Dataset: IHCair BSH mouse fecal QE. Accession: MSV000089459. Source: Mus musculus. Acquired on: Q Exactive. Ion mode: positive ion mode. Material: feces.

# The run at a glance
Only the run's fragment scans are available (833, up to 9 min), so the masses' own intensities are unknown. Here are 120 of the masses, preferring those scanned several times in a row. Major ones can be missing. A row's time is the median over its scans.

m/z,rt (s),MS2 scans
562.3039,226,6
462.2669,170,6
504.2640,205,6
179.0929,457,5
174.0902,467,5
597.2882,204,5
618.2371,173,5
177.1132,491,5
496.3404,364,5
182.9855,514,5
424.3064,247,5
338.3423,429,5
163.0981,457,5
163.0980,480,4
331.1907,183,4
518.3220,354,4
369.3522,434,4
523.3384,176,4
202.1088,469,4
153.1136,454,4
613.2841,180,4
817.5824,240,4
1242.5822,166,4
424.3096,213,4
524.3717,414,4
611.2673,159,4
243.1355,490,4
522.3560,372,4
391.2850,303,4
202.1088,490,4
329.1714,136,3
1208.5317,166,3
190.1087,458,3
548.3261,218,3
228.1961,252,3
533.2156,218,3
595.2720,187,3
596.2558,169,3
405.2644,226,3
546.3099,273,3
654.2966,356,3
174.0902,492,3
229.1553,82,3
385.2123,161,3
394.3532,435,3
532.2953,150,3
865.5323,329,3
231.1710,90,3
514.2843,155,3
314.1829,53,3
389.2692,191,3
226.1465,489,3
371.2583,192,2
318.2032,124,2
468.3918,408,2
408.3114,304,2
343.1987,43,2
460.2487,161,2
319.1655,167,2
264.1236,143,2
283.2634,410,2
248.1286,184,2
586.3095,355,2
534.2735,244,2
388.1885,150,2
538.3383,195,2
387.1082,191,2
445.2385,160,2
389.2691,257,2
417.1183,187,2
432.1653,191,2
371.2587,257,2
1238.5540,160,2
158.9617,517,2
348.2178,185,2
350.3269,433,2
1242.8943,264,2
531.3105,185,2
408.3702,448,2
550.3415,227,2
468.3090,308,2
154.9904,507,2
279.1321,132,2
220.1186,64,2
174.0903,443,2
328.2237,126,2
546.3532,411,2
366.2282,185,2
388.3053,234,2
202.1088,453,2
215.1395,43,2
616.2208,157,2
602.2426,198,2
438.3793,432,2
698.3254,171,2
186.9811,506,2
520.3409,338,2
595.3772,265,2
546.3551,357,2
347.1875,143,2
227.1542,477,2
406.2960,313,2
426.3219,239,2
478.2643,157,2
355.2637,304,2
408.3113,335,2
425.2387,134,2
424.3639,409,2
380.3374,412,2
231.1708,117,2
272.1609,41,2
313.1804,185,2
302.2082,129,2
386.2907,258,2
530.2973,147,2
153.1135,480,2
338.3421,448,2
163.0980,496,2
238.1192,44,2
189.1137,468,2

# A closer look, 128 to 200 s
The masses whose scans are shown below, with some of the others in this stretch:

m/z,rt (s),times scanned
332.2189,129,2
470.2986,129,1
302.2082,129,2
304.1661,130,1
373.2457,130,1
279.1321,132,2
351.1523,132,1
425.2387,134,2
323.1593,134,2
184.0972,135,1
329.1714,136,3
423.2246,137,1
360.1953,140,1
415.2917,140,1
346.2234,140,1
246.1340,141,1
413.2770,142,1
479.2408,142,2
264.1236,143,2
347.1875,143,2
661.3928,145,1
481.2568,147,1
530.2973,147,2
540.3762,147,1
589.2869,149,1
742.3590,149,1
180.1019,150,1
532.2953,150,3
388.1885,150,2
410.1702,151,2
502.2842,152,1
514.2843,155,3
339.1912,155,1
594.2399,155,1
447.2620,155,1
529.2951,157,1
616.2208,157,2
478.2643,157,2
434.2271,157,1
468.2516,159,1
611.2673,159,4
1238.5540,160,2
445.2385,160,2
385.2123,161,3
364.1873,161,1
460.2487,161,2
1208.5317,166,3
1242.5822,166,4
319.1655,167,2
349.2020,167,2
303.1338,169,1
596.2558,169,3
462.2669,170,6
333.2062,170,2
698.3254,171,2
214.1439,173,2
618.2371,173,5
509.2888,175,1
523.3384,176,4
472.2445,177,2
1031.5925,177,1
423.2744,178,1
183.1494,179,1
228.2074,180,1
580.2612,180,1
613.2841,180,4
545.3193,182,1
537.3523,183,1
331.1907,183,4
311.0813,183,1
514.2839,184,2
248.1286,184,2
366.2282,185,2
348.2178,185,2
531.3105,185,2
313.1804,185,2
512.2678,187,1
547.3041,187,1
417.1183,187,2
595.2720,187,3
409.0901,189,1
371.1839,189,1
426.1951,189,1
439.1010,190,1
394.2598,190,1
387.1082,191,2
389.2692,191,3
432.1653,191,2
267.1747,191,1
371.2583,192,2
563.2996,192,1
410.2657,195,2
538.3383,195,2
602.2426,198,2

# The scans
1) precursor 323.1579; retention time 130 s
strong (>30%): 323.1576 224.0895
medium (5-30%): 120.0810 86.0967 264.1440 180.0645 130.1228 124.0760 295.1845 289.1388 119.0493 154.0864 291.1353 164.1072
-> The ion is C14H24N2NaO5+. Another ion of the same compound would help confirm this. Estimated probability 0.94.
Peaks:
- 86.0967 = C5H12N+
- 119.0493 = C8H7O+
- 120.0810 = C8H10N+
- 124.0760 = C7H10NO+
- 130.1228 = C7H16NO+
- 154.0864 = C8H12NO2+
- 164.1072 = C10H14NO+
- 224.0895 = C9H15NNaO4+
- 323.1576 = precursor

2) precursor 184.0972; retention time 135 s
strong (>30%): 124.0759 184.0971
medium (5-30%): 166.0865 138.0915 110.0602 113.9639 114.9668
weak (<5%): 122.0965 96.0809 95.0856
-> The ion is C9H14NO3+. Estimated probability 1.00.
Peaks:
- 110.0602 = C6H8NO+
- 124.0759 = C7H10NO+
- 138.0915 = C8H12NO+
- 166.0865 = C9H12NO2+
- 184.0971 = precursor

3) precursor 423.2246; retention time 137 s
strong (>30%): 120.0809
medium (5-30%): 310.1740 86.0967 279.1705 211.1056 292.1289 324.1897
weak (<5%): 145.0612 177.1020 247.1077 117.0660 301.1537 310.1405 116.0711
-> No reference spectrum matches. No formula scored well. Fragments with one fitting formula: 120.0809 C8H10N+, 86.0967 C5H12N+.

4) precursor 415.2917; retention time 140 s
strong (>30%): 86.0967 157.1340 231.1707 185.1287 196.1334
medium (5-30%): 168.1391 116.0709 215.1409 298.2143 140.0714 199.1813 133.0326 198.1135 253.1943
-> Ion C20H39N4O5+, likely [M+H]+ of C20H38N4O5; structure open. Estimated probability 0.92.
Peaks:
- 86.0967 = C5H12N+
- 116.0709 = C5H10NO2+
- 140.0714 = C7H10NO2+
- 157.1340 = C8H17N2O+
- 168.1391 = C10H18NO+
- 185.1287 = C9H17N2O2+
- 196.1334 = C11H18NO2+
- 198.1135 = C10H16NO3+
- 199.1813 = C11H23N2O+
- 231.1707 = C11H23N2O3+

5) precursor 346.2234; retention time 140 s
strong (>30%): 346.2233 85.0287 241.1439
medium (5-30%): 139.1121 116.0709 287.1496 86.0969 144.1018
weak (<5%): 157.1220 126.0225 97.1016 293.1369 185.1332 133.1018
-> [M+H]+ of CAR 10:1;O2, C17H31NO6 (rule-based lipid annotation). The places of the oxygens and of any double bond are not determined.
Peaks:
- 85.0287 = C4H5O2+
- 86.0969 = C5H12N+
- 97.1016 = C7H13+
- 116.0709 = C5H10NO2+
- 139.1121 = C9H15O+
- 144.1018 = C7H14NO2+
- 157.1220 = C9H17O2+
- 185.1332 = C14H17+
- 241.1439 = C13H21O4+
- 287.1496 = C14H23O6+
- 346.2233 = precursor

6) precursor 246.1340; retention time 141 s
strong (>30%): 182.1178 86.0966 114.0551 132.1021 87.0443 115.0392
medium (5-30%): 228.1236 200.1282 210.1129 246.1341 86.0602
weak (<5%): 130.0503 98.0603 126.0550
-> Level 3: related to the [M+H]+ ion of 2-(3-carboxypropanoylamino)-3-methylpentanoic acid, CCC(C)C(N=C(O)CCC(=O)O)C(=O)O, with +CH2 (+14.0157 Da). (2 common, 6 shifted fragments) Formula C11H19NO5, [M+H]+. Likely change: one more CH2 (methylated form or homolog). The link is tentative.
Peaks:
- 86.0966 = C5H12N+
- 87.0443 = C4H7O2+
- 114.0551 = C5H8NO2+
- 115.0392 = C5H7O3+
- 132.1021 = C6H14NO2+
- 182.1178 = C10H16NO2+
- 200.1282 = C10H18NO3+
- 228.1236 = C11H18NO4+
- 246.1341 = precursor

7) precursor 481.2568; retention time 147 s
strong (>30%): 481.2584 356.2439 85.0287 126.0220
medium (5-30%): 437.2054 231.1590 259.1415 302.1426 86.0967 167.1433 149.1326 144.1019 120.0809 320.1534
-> Ion C21H41N2O8S+, likely [M+H]+ of C21H40N2O8S; structure open. This scan alone may not settle the call. Estimated probability 0.77.
Chance of each structure for C21H40N2O8S [M+H]+:
- C[N+](C)(C)CC(CC(=O)[O-])OC(=O)CCCCCCCCCCC(=O)NCCS(=O)(=O)O (in silico) (0.16)
- none of these (0.84)
Peaks:
- 85.0287 = C4H5O2+
- 86.0967 = C5H12N+
- 120.0809 = C8H10N+
- 126.0220 = C2H8NO3S+
- 144.1019 = C7H14NO2+
- 149.1326 = C11H17+
- 167.1433 = C11H19O+
- 231.1590 = C12H23O4+
- 302.1426 = C14H24NO4S+
- 320.1534 = C14H26NO5S+
- 356.2439 = C19H34NO5+
- 481.2584 = precursor

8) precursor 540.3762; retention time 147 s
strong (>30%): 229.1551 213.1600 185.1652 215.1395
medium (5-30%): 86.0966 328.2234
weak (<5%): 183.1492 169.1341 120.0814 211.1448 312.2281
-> Ion C27H50N5O6+, likely [M+H]+ of C27H49N5O6; structure open. Estimated probability 0.94.
Peaks:
- 86.0966 = C5H12N+
- 185.1652 = C10H21N2O+
- 213.1600 = C11H21N2O2+
- 215.1395 = C10H19N2O3+
- 229.1551 = C11H21N2O3+
- 328.2234 = C16H30N3O4+

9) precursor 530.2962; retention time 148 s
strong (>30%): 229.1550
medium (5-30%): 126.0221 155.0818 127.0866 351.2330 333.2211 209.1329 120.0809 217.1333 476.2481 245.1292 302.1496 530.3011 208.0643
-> [M+H]+ of C27H39N5O6; a weak lead is CCC(C)C(NC(=O)C1CCCN1C(=O)C(Cc1ccccc1)NC(=O)C1CCCN1C(=O)CN)C(=O)O or something close to it. Estimated probability 0.52. Likely class: Polypeptides.
Chance of each structure for C27H39N5O6 [M+H]+:
- CCC(C)C(NC(=O)C1CCCN1C(=O)C(Cc1ccccc1)NC(=O)C1CCCN1C(=O)CN)C(=O)O (0.19)
- CC(C)CC(NC(=O)C1CCCN1C(=O)C(Cc1ccccc1)NC(=O)C1CCCN1C(=O)CN)C(=O)O (0.13)
- none of these (0.68)
Peaks:
- 120.0809 = C8H10N+
- 127.0866 = C6H11N2O+
- 155.0818 = C7H11N2O2+
- 209.1329 = C16H17+
- 217.1333 = C13H17N2O+
- 229.1550 = C11H21N2O3+
- 245.1292 = C14H17N2O2+
- 302.1496 = C16H20N3O3+
- 333.2211 = C24H29O+
- 351.2330 = C24H31O2+
- 530.3011 = precursor

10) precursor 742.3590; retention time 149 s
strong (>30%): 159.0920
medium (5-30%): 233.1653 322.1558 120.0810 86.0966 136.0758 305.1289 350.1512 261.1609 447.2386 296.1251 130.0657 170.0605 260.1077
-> Ion C39H48N7O8+, likely [M+H]+ of C39H47N7O8; structure open. Estimated probability 0.99.
Peaks:
- 86.0966 = C5H12N+
- 120.0810 = C8H10N+
- 130.0657 = C9H8N+
- 136.0758 = C8H10NO+
- 159.0920 = C10H11N2+
- 170.0605 = C11H8NO+
- 233.1653 = C14H21N2O+
- 260.1077 = C18H14NO+
- 261.1609 = C15H21N2O2+
- 305.1289 = C19H17N2O2+
- 322.1558 = C19H20N3O2+
- 350.1512 = C20H20N3O3+

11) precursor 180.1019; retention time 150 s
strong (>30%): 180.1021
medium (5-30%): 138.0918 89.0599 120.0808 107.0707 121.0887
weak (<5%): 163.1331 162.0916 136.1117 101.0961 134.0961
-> The ion is C10H14NO2+. Estimated probability 0.96.
Peaks:
- 120.0808 = C8H10N+
- 121.0887 = C8H11N+•
- 134.0961 = C9H12N+
- 136.1117 = C9H14N+
- 138.0918 = C8H12NO+
- 162.0916 = C10H12NO+
- 180.1021 = precursor

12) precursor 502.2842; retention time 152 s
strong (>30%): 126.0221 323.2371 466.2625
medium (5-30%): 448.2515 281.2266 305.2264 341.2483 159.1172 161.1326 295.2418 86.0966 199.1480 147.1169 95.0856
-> Ion C25H44NO7S+, likely [M+H]+ of C25H43NO7S; structure open. Estimated probability 0.96.
Chance of each structure for C25H43NO7S [M+H]+:
- CC(CC(=O)NCCS(=O)(=O)O)C1CCC2C3C(O)C(O)C4CC(O)CCC4(C)C3CCC12C (in silico) (0.13)
- CC(CC(=O)NCCS(=O)(=O)O)C1CCC2C3C(O)CC4CC(O)CCC4(C)C3CC(O)C12C (0.06)
- CC12CCC(O)CC1CC(O)C1C2CCC2(C)C(C(CO)CC(=O)NCCS(=O)(=O)O)CCC12 (in silico) (0.03)
- none of these (0.78)
Peaks:
- 86.0966 = C5H12N+
- 95.0856 = C7H11+
- 126.0221 = C2H8NO3S+
- 147.1169 = C11H15+
- 159.1172 = C12H15+
- 161.1326 = C12H17+
- 199.1480 = C15H19+
- 295.2418 = C22H31+
- 305.2264 = C23H29+
- 323.2371 = C23H31O+
- 341.2483 = C23H33O2+
- 448.2515 = C25H38NO4S+
- 466.2625 = C25H40NO5S+

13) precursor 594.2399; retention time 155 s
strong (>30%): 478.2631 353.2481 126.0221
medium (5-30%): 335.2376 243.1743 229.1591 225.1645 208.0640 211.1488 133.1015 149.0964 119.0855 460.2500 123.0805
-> Ion C26H44NO10S2+, likely [M+H]+ of C26H43NO10S2; structure open. Estimated probability 0.89. Likely class: Steroids and steroid derivatives.
Chance of each structure for C26H43NO10S2 [M+H]+:
- CC(CCC(=O)NCCS(=O)(=O)O)C1CCC2C3C(OS(=O)(=O)O)CC4CC(=O)CCC4(C)C3CC(O)C12C (in silico) (0.08)
- CC(CCC(=O)NCCS(=O)(=O)O)C1CCC2C3C(O)C=C4CC(OS(=O)(=O)O)CCC4(C)C3CC(O)C12C (0.07)
- CC(CCC(=O)NCCS(=O)(=O)O)C1CCC2C3C(O)CC4CC(=O)CCC4(C)C3CC(OS(=O)(=O)O)C12C (in silico) (0.06)
- none of these (0.79)
Peaks:
- 119.0855 = C9H11+
- 123.0805 = C8H11O+
- 126.0221 = C2H8NO3S+
- 133.1015 = C10H13+
- 149.0964 = C10H13O+
- 208.0640 = C7H14NO4S+
- 211.1488 = C16H19+
- 225.1645 = C17H21+
- 229.1591 = C16H21O+
- 243.1743 = C17H23O+
- 335.2376 = C24H31O+
- 353.2481 = C24H33O2+
- 478.2631 = C22H40NO10+

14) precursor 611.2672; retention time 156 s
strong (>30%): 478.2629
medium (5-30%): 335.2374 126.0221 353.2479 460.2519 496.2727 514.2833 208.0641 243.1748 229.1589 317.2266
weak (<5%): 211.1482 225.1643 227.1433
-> Elutes with scan 13, and the two masses fit one molecule, C26H43NO10S2, as [M+H]+ there and [M+NH4]+ here. The ion is then C26H47N2O10S2+.
Chance of each structure for C26H43NO10S2 [M+NH4]+:
- Taurocholenate sulfate, CC(C=CC(=O)NCCS(=O)(=O)O)C1CCC2C3C(O)CC4CC(OS(=O)(=O)O)CCC4(C)C3CC(O)C12C (0.10)
- CC(CCC(=O)NCCS(=O)(=O)O)C1CCC2C3C(OS(=O)(=O)O)CC4CC(=O)CCC4(C)C3CC(O)C12C (in silico) (0.07)
- CC(CCC(=O)NCCS(=O)(=O)O)C1CCC2C3C(O)CC4CC(=O)CCC4(C)C3CC(OS(=O)(=O)O)C12C (in silico) (0.04)
- none of these (0.79)
Peaks:
- 126.0221 = C2H8NO3S+
- 208.0641 = C7H14NO4S+
- 211.1482 = C16H19+
- 225.1643 = C17H21+
- 229.1589 = C16H21O+
- 243.1748 = C17H23O+
- 460.2519 = C23H40O7S+•
- 478.2629 = C22H40NO10+
- 514.2833 = C26H44NO7S+

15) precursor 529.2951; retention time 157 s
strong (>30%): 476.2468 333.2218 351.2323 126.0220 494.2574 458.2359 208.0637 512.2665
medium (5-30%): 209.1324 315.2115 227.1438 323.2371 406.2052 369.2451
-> Tentative composition C26H45N2O7S+. Estimated probability 0.54. Likely class: Steroids and steroid derivatives.
Peaks:
- 126.0220 = C2H8NO3S+
- 208.0637 = C7H14NO4S+
- 227.1438 = C16H19O+
- 369.2451 = C21H37O3S+
- 458.2359 = C26H36NO4S+
- 476.2468 = C26H38NO5S+
- 494.2574 = C26H40NO6S+
- 512.2665 = C26H42NO7S+

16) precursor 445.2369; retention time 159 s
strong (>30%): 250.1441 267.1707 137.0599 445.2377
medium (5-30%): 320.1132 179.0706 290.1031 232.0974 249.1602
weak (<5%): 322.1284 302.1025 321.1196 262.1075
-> Ion C24H33N2O6+, likely [M+H]+ of C24H32N2O6; structure open. Estimated probability 0.99.
Chance of each structure for C24H32N2O6 [M+H]+:
- JBIR-94, COc1cc(CCC(=O)NCCCCNC(=O)CCc2ccc(O)c(OC)c2)ccc1O (0.50)
- COc1ccc(CCC(=O)NCCCCNC(=O)CCc2ccc(OC)c(O)c2)cc1O (in silico) (0.05)
- none of these (0.45)
Peaks:
- 137.0599 = C8H9O2+
- 179.0706 = C10H11O3+
- 232.0974 = C13H14NO3+
- 249.1602 = C14H21N2O2+
- 250.1441 = C14H20NO3+
- 267.1707 = C14H23N2O3+
- 290.1031 = C15H16NO5+
- 320.1132 = C16H18NO6+
- 445.2377 = precursor

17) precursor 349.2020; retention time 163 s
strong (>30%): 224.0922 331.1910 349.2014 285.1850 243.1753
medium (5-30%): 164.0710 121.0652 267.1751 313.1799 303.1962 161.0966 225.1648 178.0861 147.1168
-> Ion C20H29O5+, likely [M+H]+ of C20H28O5; structure open. Estimated probability 0.84.
Peaks:
- 121.0652 = C8H9O+
- 147.1168 = C11H15+
- 161.0966 = C11H13O+
- 225.1648 = C17H21+
- 243.1753 = C17H23O+
- 267.1751 = C19H23O+
- 285.1850 = C19H25O2+
- 303.1962 = C19H27O3+
- 313.1799 = C20H25O3+
- 331.1910 = C20H27O4+
- 349.2014 = precursor

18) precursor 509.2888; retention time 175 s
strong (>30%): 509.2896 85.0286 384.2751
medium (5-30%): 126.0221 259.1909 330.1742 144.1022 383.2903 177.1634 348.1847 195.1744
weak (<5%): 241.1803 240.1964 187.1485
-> Ion C23H45N2O8S+, likely [M+H]+ of C23H44N2O8S; structure open. Estimated probability 0.97. Likely class: Fatty Acyls.
Chance of each structure for C23H44N2O8S [M+H]+:
- C[N+](C)(C)CC(CC(=O)[O-])OC(=O)CCCCCCCCCCCCC(=O)NCCS(=O)(=O)O (in silico) (0.22)
- none of these (0.78)
Peaks:
- 85.0286 = C4H5O2+
- 126.0221 = C2H8NO3S+
- 144.1022 = C7H14NO2+
- 177.1634 = C13H21+
- 187.1485 = C14H19+
- 195.1744 = C13H23O+
- 240.1964 = C14H26NO2+
- 241.1803 = C14H25O3+
- 259.1909 = C14H27O4+
- 330.1742 = C16H28NO4S+
- 348.1847 = C16H30NO5S+
- 383.2903 = C21H39N2O4+
- 384.2751 = C21H38NO5+
- 509.2896 = precursor

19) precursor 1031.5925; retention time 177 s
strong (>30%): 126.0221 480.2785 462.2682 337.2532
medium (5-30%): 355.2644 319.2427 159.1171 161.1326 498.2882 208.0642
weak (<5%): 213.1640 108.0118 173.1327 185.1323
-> The ion is C52H91N2O14S2+. Estimated probability 1.00. Likely class: Steroids and steroid derivatives.
Peaks:
- 126.0221 = C2H8NO3S+
- 159.1171 = C12H15+
- 161.1326 = C12H17+
- 208.0642 = C7H14NO4S+
- 213.1640 = C16H21+
- 355.2644 = C24H35O2+

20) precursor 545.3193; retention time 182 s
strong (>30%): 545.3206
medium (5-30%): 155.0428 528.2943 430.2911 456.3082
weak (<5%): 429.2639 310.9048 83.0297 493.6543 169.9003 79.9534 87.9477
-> Ion C28H46N2NaO7+, likely [M+Na]+ of C28H46N2O7; structure open. Estimated probability 0.94. Likely class: Steroids and steroid derivatives.
Peaks:
- 155.0428 = C4H8N2NaO3+
- 456.3082 = C26H43NNaO4+
- 528.2943 = C28H43NNaO7+
- 545.3206 = precursor

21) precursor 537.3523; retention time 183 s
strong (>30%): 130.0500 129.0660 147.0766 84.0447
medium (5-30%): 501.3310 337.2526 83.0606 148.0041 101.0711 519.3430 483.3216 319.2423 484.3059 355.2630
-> [M+H]+ of C29H48N2O7: Gln-CA, CC(CCC(=O)NC(CCC(N)=O)C(=O)O)C1CCC2C3C(O)CC4CC(O)CCC4(C)C3CC(O)C12C, or an isomer much like it. Estimated probability 0.94. Likely class: Steroids and steroid derivatives.
Peaks:
- 83.0606 = C4H7N2+
- 84.0447 = C4H6NO+
- 101.0711 = C4H9N2O+
- 129.0660 = C5H9N2O2+
- 130.0500 = C5H8NO3+
- 147.0766 = C5H11N2O3+
- 355.2630 = C24H35O2+
- 483.3216 = C29H43N2O4+
- 484.3059 = C29H42NO5+
- 501.3310 = C29H45N2O5+
- 519.3430 = C29H47N2O6+

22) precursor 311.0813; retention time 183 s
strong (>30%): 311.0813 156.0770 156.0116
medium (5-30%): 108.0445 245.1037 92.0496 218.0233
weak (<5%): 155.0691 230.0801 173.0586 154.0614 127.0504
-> [M+H]+ of Sulfadimethoxine (C12H14N4O4S); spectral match. COc1cc(NS(=O)(=O)c2ccc(N)cc2)nc(OC)n1 A positional isomer or stereoisomer could give the same spectrum. Class: Benzenoids / Benzene and substituted derivatives.
Peaks:
- 92.0496 = C6H6N+ (piece *c1ccc(N)cc1)
- 108.0445 = C6H6NO+
- 127.0504 = C5H7N2O2+
- 154.0614 = C6H8N3O2+ (piece *Nc1cc(OC)nc(OC)n1)
- 156.0116 = C6H6NO2S+ (piece *S(=O)(=O)c1ccc(N)cc1)
- 156.0770 = C6H10N3O2+ (piece *Nc1cc(OC)nc(OC)n1)
- 218.0233 = C6H8N3O4S+ (piece *S(=O)(=O)Nc1cc(OC)nc(OC)n1)
- 245.1037 = C12H13N4O2+
- 311.0813 = precursor

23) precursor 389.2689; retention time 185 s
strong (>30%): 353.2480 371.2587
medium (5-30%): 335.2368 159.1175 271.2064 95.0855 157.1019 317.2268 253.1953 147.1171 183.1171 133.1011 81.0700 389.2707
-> The ion is C24H37O4+. Estimated probability 1.00.
Peaks:
- 81.0700 = C6H9+
- 95.0855 = C7H11+
- 133.1011 = C10H13+
- 147.1171 = C11H15+
- 157.1019 = C12H13+
- 159.1175 = C12H15+
- 183.1171 = C14H15+
- 253.1953 = C19H25+
- 271.2064 = C19H27O+
- 317.2268 = C24H29+
- 335.2368 = C24H31O+
- 353.2480 = C24H33O2+
- 371.2587 = C24H35O3+
- 389.2707 = precursor

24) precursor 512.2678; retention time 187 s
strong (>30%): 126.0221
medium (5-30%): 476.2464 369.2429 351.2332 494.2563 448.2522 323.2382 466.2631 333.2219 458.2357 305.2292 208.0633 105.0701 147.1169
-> The ion is C26H42NO7S+. Estimated probability 0.99. Likely class: Steroids and steroid derivatives.
Peaks:
- 105.0701 = C8H9+
- 126.0221 = C2H8NO3S+
- 147.1169 = C11H15+
- 208.0633 = C7H14NO4S+
- 305.2292 = C20H33S+
- 323.2382 = C23H31O+
- 333.2219 = C24H29O+
- 351.2332 = C24H31O2+
- 369.2429 = C24H33O3+
- 448.2522 = C25H38NO4S+
- 458.2357 = C26H36NO4S+
- 466.2631 = C25H40NO5S+
- 476.2464 = C26H38NO5S+
- 494.2563 = C26H40NO6S+

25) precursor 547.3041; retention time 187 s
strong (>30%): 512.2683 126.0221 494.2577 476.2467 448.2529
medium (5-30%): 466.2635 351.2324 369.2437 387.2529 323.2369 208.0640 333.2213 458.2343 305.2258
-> Tentative composition C26H47N2O8S+. Estimated probability 0.69.
Peaks:
- 126.0221 = C2H8NO3S+
- 208.0640 = C7H14NO4S+
- 387.2529 = C24H35O4+
- 448.2529 = C25H38NO4S+
- 466.2635 = C25H40NO5S+
- 476.2467 = C26H38NO5S+
- 494.2577 = C26H40NO6S+
- 512.2683 = C26H42NO7S+

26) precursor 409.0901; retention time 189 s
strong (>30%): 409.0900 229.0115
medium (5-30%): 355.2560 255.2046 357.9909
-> Ion C20H18NaO8+, likely [M+Na]+ of C20H18O8; structure open. Estimated probability 0.75. Likely class: Coumarinolignans.
Peaks:
- 229.0115 = C10H6NaO5+
- 409.0900 = precursor

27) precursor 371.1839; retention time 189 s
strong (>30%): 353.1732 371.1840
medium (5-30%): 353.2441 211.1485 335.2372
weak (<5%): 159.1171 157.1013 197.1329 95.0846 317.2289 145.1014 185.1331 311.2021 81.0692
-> Ion C20H28NaO5+, likely [M+Na]+ of C20H28O5; structure open. Estimated probability 0.93.
Peaks:
- 211.1485 = C16H19+
- 353.1732 = C20H26NaO4+
- 371.1840 = precursor

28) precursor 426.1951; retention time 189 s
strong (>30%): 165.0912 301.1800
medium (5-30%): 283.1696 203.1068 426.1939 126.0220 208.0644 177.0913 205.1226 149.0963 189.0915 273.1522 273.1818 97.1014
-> The ion is C21H32NO6S+. Estimated probability 0.90.
Peaks:
- 97.1014 = C7H13+
- 126.0220 = C2H8NO3S+
- 149.0963 = C10H13O+
- 165.0912 = C10H13O2+
- 177.0913 = C11H13O2+
- 189.0915 = C12H13O2+
- 203.1068 = C13H15O2+
- 205.1226 = C13H17O2+
- 208.0644 = C7H14NO4S+
- 273.1522 = C14H25O3S+
- 283.1696 = C19H23O2+
- 301.1800 = C19H25O3+
- 426.1939 = precursor

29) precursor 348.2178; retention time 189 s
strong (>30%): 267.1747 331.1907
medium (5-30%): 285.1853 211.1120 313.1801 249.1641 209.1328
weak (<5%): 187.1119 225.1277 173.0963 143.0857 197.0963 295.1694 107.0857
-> Ion C20H30NO4+, likely [M+NH4]+ of C20H26O4; structure open. Estimated probability 0.99.
Chance of each structure for C20H26O4 [M+NH4]+:
- C=C(CO)c1ccc2c(c1)C(O)CC1C(C)(C(=O)O)CCCC21C (0.07)
- 15-Hydroxy-7-oxodehydroabietic acid, CC(C)(O)c1ccc2c(c1)C(=O)CC1C(C)(C(=O)O)CCCC21C (0.03)
- none of these (0.90)
Peaks:
- 249.1641 = C19H21+
- 267.1747 = C19H23O+
- 285.1853 = C19H25O2+
- 313.1801 = C20H25O3+
- 331.1907 = C20H27O4+

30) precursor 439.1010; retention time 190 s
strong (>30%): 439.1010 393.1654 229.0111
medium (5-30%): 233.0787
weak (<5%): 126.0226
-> The ion is C21H20NaO9+. Another ion of the same compound would help confirm this.

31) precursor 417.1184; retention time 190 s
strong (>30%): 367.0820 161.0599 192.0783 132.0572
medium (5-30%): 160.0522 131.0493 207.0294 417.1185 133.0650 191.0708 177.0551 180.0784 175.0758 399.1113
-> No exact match. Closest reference: Cleomiscosin A, COc1cc(C2Oc3c(OC)cc4ccc(=O)oc4c3OC2CO)ccc1O ([M+H]+ 387.1074), shifted by +30.0106 (+CH2O). (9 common, 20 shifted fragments) Likely C21H20O9, observed as [M+H]+. The scaffold is a hypothesis.
Peaks:
- 131.0493 = C9H7O+
- 132.0572 = C9H8O+•
- 133.0650 = C9H9O+
- 160.0522 = C10H8O2+•
- 161.0599 = C10H9O2+
- 175.0758 = C11H11O2+
- 177.0551 = C10H9O3+
- 191.0708 = C11H11O3+
- 192.0783 = C11H12O3+•
- 207.0294 = C10H7O5+
- 367.0820 = C20H15O7+
- 417.1185 = precursor

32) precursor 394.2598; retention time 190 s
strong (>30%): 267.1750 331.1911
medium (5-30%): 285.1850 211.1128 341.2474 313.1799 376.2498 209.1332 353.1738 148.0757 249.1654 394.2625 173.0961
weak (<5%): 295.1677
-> The ion is C22H36NO5+. Estimated probability 0.96. Likely class: Prenol lipids.
Peaks:
- 173.0961 = C12H13O+
- 209.1332 = C16H17+
- 211.1128 = C15H15O+
- 267.1750 = C19H23O+
- 285.1850 = C19H25O2+
- 313.1799 = C20H25O3+
- 331.1911 = C20H27O4+
- 376.2498 = C22H34NO4+
- 394.2625 = precursor

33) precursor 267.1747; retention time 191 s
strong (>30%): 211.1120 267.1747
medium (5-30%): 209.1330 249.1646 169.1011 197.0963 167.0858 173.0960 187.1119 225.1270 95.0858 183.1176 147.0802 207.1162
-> The ion is C19H23O+. Estimated probability 0.99.
Peaks:
- 95.0858 = C7H11+
- 147.0802 = C10H11O+
- 167.0858 = C13H11+
- 169.1011 = C13H13+
- 173.0960 = C12H13O+
- 183.1176 = C14H15+
- 187.1119 = C13H15O+
- 197.0963 = C14H13O+
- 207.1162 = C16H15+
- 209.1330 = C16H17+
- 211.1120 = C15H15O+
- 225.1270 = C16H17O+
- 249.1646 = C19H21+
- 267.1747 = precursor

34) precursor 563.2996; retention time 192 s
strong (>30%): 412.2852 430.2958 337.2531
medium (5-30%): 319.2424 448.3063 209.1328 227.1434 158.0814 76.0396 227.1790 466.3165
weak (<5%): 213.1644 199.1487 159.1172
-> The ion is C26H47N2O9S+.

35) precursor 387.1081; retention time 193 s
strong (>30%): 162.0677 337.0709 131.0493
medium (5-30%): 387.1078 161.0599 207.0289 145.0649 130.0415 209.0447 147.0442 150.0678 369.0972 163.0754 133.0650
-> Comes out with scan 26, and the two masses fit one molecule, C20H18O8, as [M+Na]+ there and [M+H]+ here. Cleomiscosin A, C20H18O8, [M+H]+, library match (level 2). SMILES c12c(OC)cc3ccc(=O)oc3c1OC(CO)C(c1ccc(O)c(OC)c1)O2.
Peaks:
- 130.0415 = C9H6O+•
- 131.0493 = C9H7O+
- 133.0650 = C9H9O+
- 145.0649 = C10H9O+
- 147.0442 = C9H7O2+
- 150.0678 = C9H10O2+•
- 161.0599 = C10H9O2+
- 162.0677 = C10H10O2+•
- 163.0754 = C10H11O2+
- 207.0289 = C10H7O5+
- 209.0447 = C10H9O5+
- 337.0709 = C19H13O6+
- 369.0972 = C20H17O7+
- 387.1078 = precursor

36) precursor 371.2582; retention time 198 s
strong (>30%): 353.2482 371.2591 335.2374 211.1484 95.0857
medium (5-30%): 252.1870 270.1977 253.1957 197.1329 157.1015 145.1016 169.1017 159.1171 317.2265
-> Level 3: related to the [M+H-H2O]+ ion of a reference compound, CC(C=CC(=O)O)C1CCC2C3C(O)CC4CC(O)CCC4(C)C3CCC12C, with -H2 (-2.0157 Da). 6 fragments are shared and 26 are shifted. Ion formula C24H35O3+. The formula is firmer than the structure.
Peaks:
- 95.0857 = C7H11+
- 145.1016 = C11H13+
- 157.1015 = C12H13+
- 159.1171 = C12H15+
- 169.1017 = C13H13+
- 197.1329 = C15H17+
- 211.1484 = C16H19+
- 252.1870 = C19H24+•
- 253.1957 = C19H25+
- 317.2265 = C24H29+
- 335.2374 = C24H31O+
- 353.2482 = C24H33O2+
- 371.2591 = precursor

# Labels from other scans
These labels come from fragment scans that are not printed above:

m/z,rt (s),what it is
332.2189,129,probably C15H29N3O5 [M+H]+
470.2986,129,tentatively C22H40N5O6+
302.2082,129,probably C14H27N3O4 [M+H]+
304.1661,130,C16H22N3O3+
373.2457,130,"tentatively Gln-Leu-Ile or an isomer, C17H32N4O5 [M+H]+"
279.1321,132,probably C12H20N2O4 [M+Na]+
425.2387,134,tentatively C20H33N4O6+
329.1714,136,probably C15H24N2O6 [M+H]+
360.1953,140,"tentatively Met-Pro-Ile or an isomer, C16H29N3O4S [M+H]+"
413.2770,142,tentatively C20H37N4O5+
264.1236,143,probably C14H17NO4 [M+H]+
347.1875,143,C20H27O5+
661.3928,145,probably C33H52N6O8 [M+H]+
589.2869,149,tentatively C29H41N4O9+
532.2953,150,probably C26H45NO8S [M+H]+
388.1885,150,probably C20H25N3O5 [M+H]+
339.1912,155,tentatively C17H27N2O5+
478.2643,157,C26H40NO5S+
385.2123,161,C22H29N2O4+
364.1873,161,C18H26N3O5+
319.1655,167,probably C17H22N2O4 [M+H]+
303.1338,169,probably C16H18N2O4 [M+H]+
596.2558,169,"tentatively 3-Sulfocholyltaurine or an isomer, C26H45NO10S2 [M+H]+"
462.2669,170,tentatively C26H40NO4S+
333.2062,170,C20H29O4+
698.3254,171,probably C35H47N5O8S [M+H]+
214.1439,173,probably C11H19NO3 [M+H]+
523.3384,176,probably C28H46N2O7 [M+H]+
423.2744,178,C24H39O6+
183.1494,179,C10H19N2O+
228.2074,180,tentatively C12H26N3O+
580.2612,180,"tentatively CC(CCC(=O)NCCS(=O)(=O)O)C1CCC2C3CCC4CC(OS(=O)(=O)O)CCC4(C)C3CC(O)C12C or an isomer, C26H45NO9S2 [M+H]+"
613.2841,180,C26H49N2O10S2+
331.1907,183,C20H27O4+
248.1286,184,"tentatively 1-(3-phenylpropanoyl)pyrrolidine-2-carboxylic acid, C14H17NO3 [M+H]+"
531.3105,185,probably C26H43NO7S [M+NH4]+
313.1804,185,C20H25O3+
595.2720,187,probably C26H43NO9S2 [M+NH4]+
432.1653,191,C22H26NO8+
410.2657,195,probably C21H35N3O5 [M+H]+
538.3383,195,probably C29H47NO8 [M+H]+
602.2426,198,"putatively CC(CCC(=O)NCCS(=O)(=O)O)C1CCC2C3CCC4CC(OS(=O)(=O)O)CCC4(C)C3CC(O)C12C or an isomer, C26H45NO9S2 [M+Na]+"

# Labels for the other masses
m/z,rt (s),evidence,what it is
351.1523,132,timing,probably [M+Na]+ of the molecule that gives 329.1714 (C15H24N2O6)
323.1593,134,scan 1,probably C14H24N2NaO5+
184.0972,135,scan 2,C9H14NO3+
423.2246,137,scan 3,no label
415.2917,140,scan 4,probably C20H38N4O5 [M+H]+
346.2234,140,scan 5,"CAR 10:1;O2, C17H31NO6 [M+H]+"
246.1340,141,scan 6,probably C11H19NO5 [M+H]+
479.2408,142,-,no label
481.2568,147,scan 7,probably C21H40N2O8S [M+H]+
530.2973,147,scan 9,"tentatively CCC(C)C(NC(=O)C1CCCN1C(=O)C(Cc1ccccc1)NC(=O)C1CCCN1C(=O)CN)C(=O)O or an isomer, C27H39N5O6 [M+H]+"
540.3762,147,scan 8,probably C27H49N5O6 [M+H]+
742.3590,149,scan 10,probably C39H47N7O8 [M+H]+
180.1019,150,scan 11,C10H14NO2+
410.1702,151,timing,probably [M+Na]+ of the molecule that gives 388.1885 (C20H25N3O5)
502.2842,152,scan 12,probably C25H43NO7S [M+H]+
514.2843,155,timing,probably [M+H-H2O]+ of the molecule that gives 532.2953 (C26H45NO8S)
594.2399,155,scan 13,probably C26H43NO10S2 [M+H]+
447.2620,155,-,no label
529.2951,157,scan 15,tentatively C26H45N2O7S+
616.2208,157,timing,probably [M+Na]+ of the molecule that gives 594.2399 (C26H43NO10S2)
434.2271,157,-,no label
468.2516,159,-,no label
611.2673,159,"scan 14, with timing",probably [M+NH4]+ of the molecule that gives 594.2399 (C26H43NO10S2)
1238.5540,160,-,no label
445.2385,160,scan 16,probably C24H32N2O6 [M+H]+
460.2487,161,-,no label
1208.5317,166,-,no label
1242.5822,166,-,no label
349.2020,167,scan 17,probably C20H28O5 [M+H]+
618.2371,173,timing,probably [M+Na]+ of the molecule that gives 596.2558 (tentatively 3-Sulfocholyltaurine or an isomer)
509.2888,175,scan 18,probably C23H44N2O8S [M+H]+
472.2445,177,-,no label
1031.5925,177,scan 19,C52H91N2O14S2+
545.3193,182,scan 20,probably C28H46N2O7 [M+Na]+
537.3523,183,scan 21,"Gln-CA or an isomer, C29H48N2O7 [M+H]+"
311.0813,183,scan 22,"putatively Sulfadimethoxine, C12H14N4O4S [M+H]+, often an added standard"
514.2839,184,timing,probably [M+H]+ of the molecule that gives 531.3105 (C26H43NO7S)
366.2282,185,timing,probably [M+NH4]+ of the molecule that gives 371.1839 (C20H28O5)
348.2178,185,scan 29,probably C20H26O4 [M+NH4]+
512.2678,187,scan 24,C26H42NO7S+
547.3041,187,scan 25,tentatively C26H47N2O8S+
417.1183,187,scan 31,probably C21H20O9 [M+H]+
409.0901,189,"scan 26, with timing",probably [M+Na]+ of the molecule that gives 387.1082 (putatively Cleomiscosin A)
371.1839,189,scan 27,probably C20H28O5 [M+Na]+
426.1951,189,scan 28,C21H32NO6S+
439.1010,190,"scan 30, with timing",probably [M+Na]+ of the molecule that gives 417.1183 (C21H20O9)
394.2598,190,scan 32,C22H36NO5+
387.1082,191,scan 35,"putatively Cleomiscosin A, C20H18O8 [M+H]+"
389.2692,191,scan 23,C24H37O4+
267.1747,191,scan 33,C19H23O+
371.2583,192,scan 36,C24H35O3+
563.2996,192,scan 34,probably C26H47N2O9S+

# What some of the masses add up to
- At 136 s, 2 masses probably come from one molecule, C15H24N2O6: 329.1714 [M+H]+ and 351.1523 [M+Na]+.
- At 150 s, 2 masses probably come from one molecule, C26H45NO8S: 532.2953 [M+H]+ and 514.2843 [M+H-H2O]+.
- At 150 s, 2 masses probably come from one molecule, C20H25N3O5: 388.1885 [M+H]+ and 410.1702 [M+Na]+.
- At 155 s, 3 masses probably come from one molecule, C26H43NO10S2: 594.2399 [M+H]+, 616.2208 [M+Na]+ and 611.2673 [M+NH4]+.
- At 169 s, 2 masses probably come from one molecule, tentatively 3-Sulfocholyltaurine or an isomer (C26H45NO10S2): 596.2558 [M+H]+ and 618.2371 [M+Na]+.
- At 185 s, 2 masses probably come from one molecule, C26H43NO7S: 531.3105 [M+NH4]+ and 514.2839 [M+H]+.
- At 187 s, 2 masses probably come from one molecule, C21H20O9: 417.1183 [M+H]+ and 439.1010 [M+Na]+.
- At 189 s, 2 masses probably come from one molecule, C20H28O5: 371.1839 [M+Na]+ and 366.2282 [M+NH4]+.
- At 191 s, 2 masses probably come from one molecule, putatively Cleomiscosin A (C20H18O8): 387.1082 [M+H]+ and 409.0901 [M+Na]+.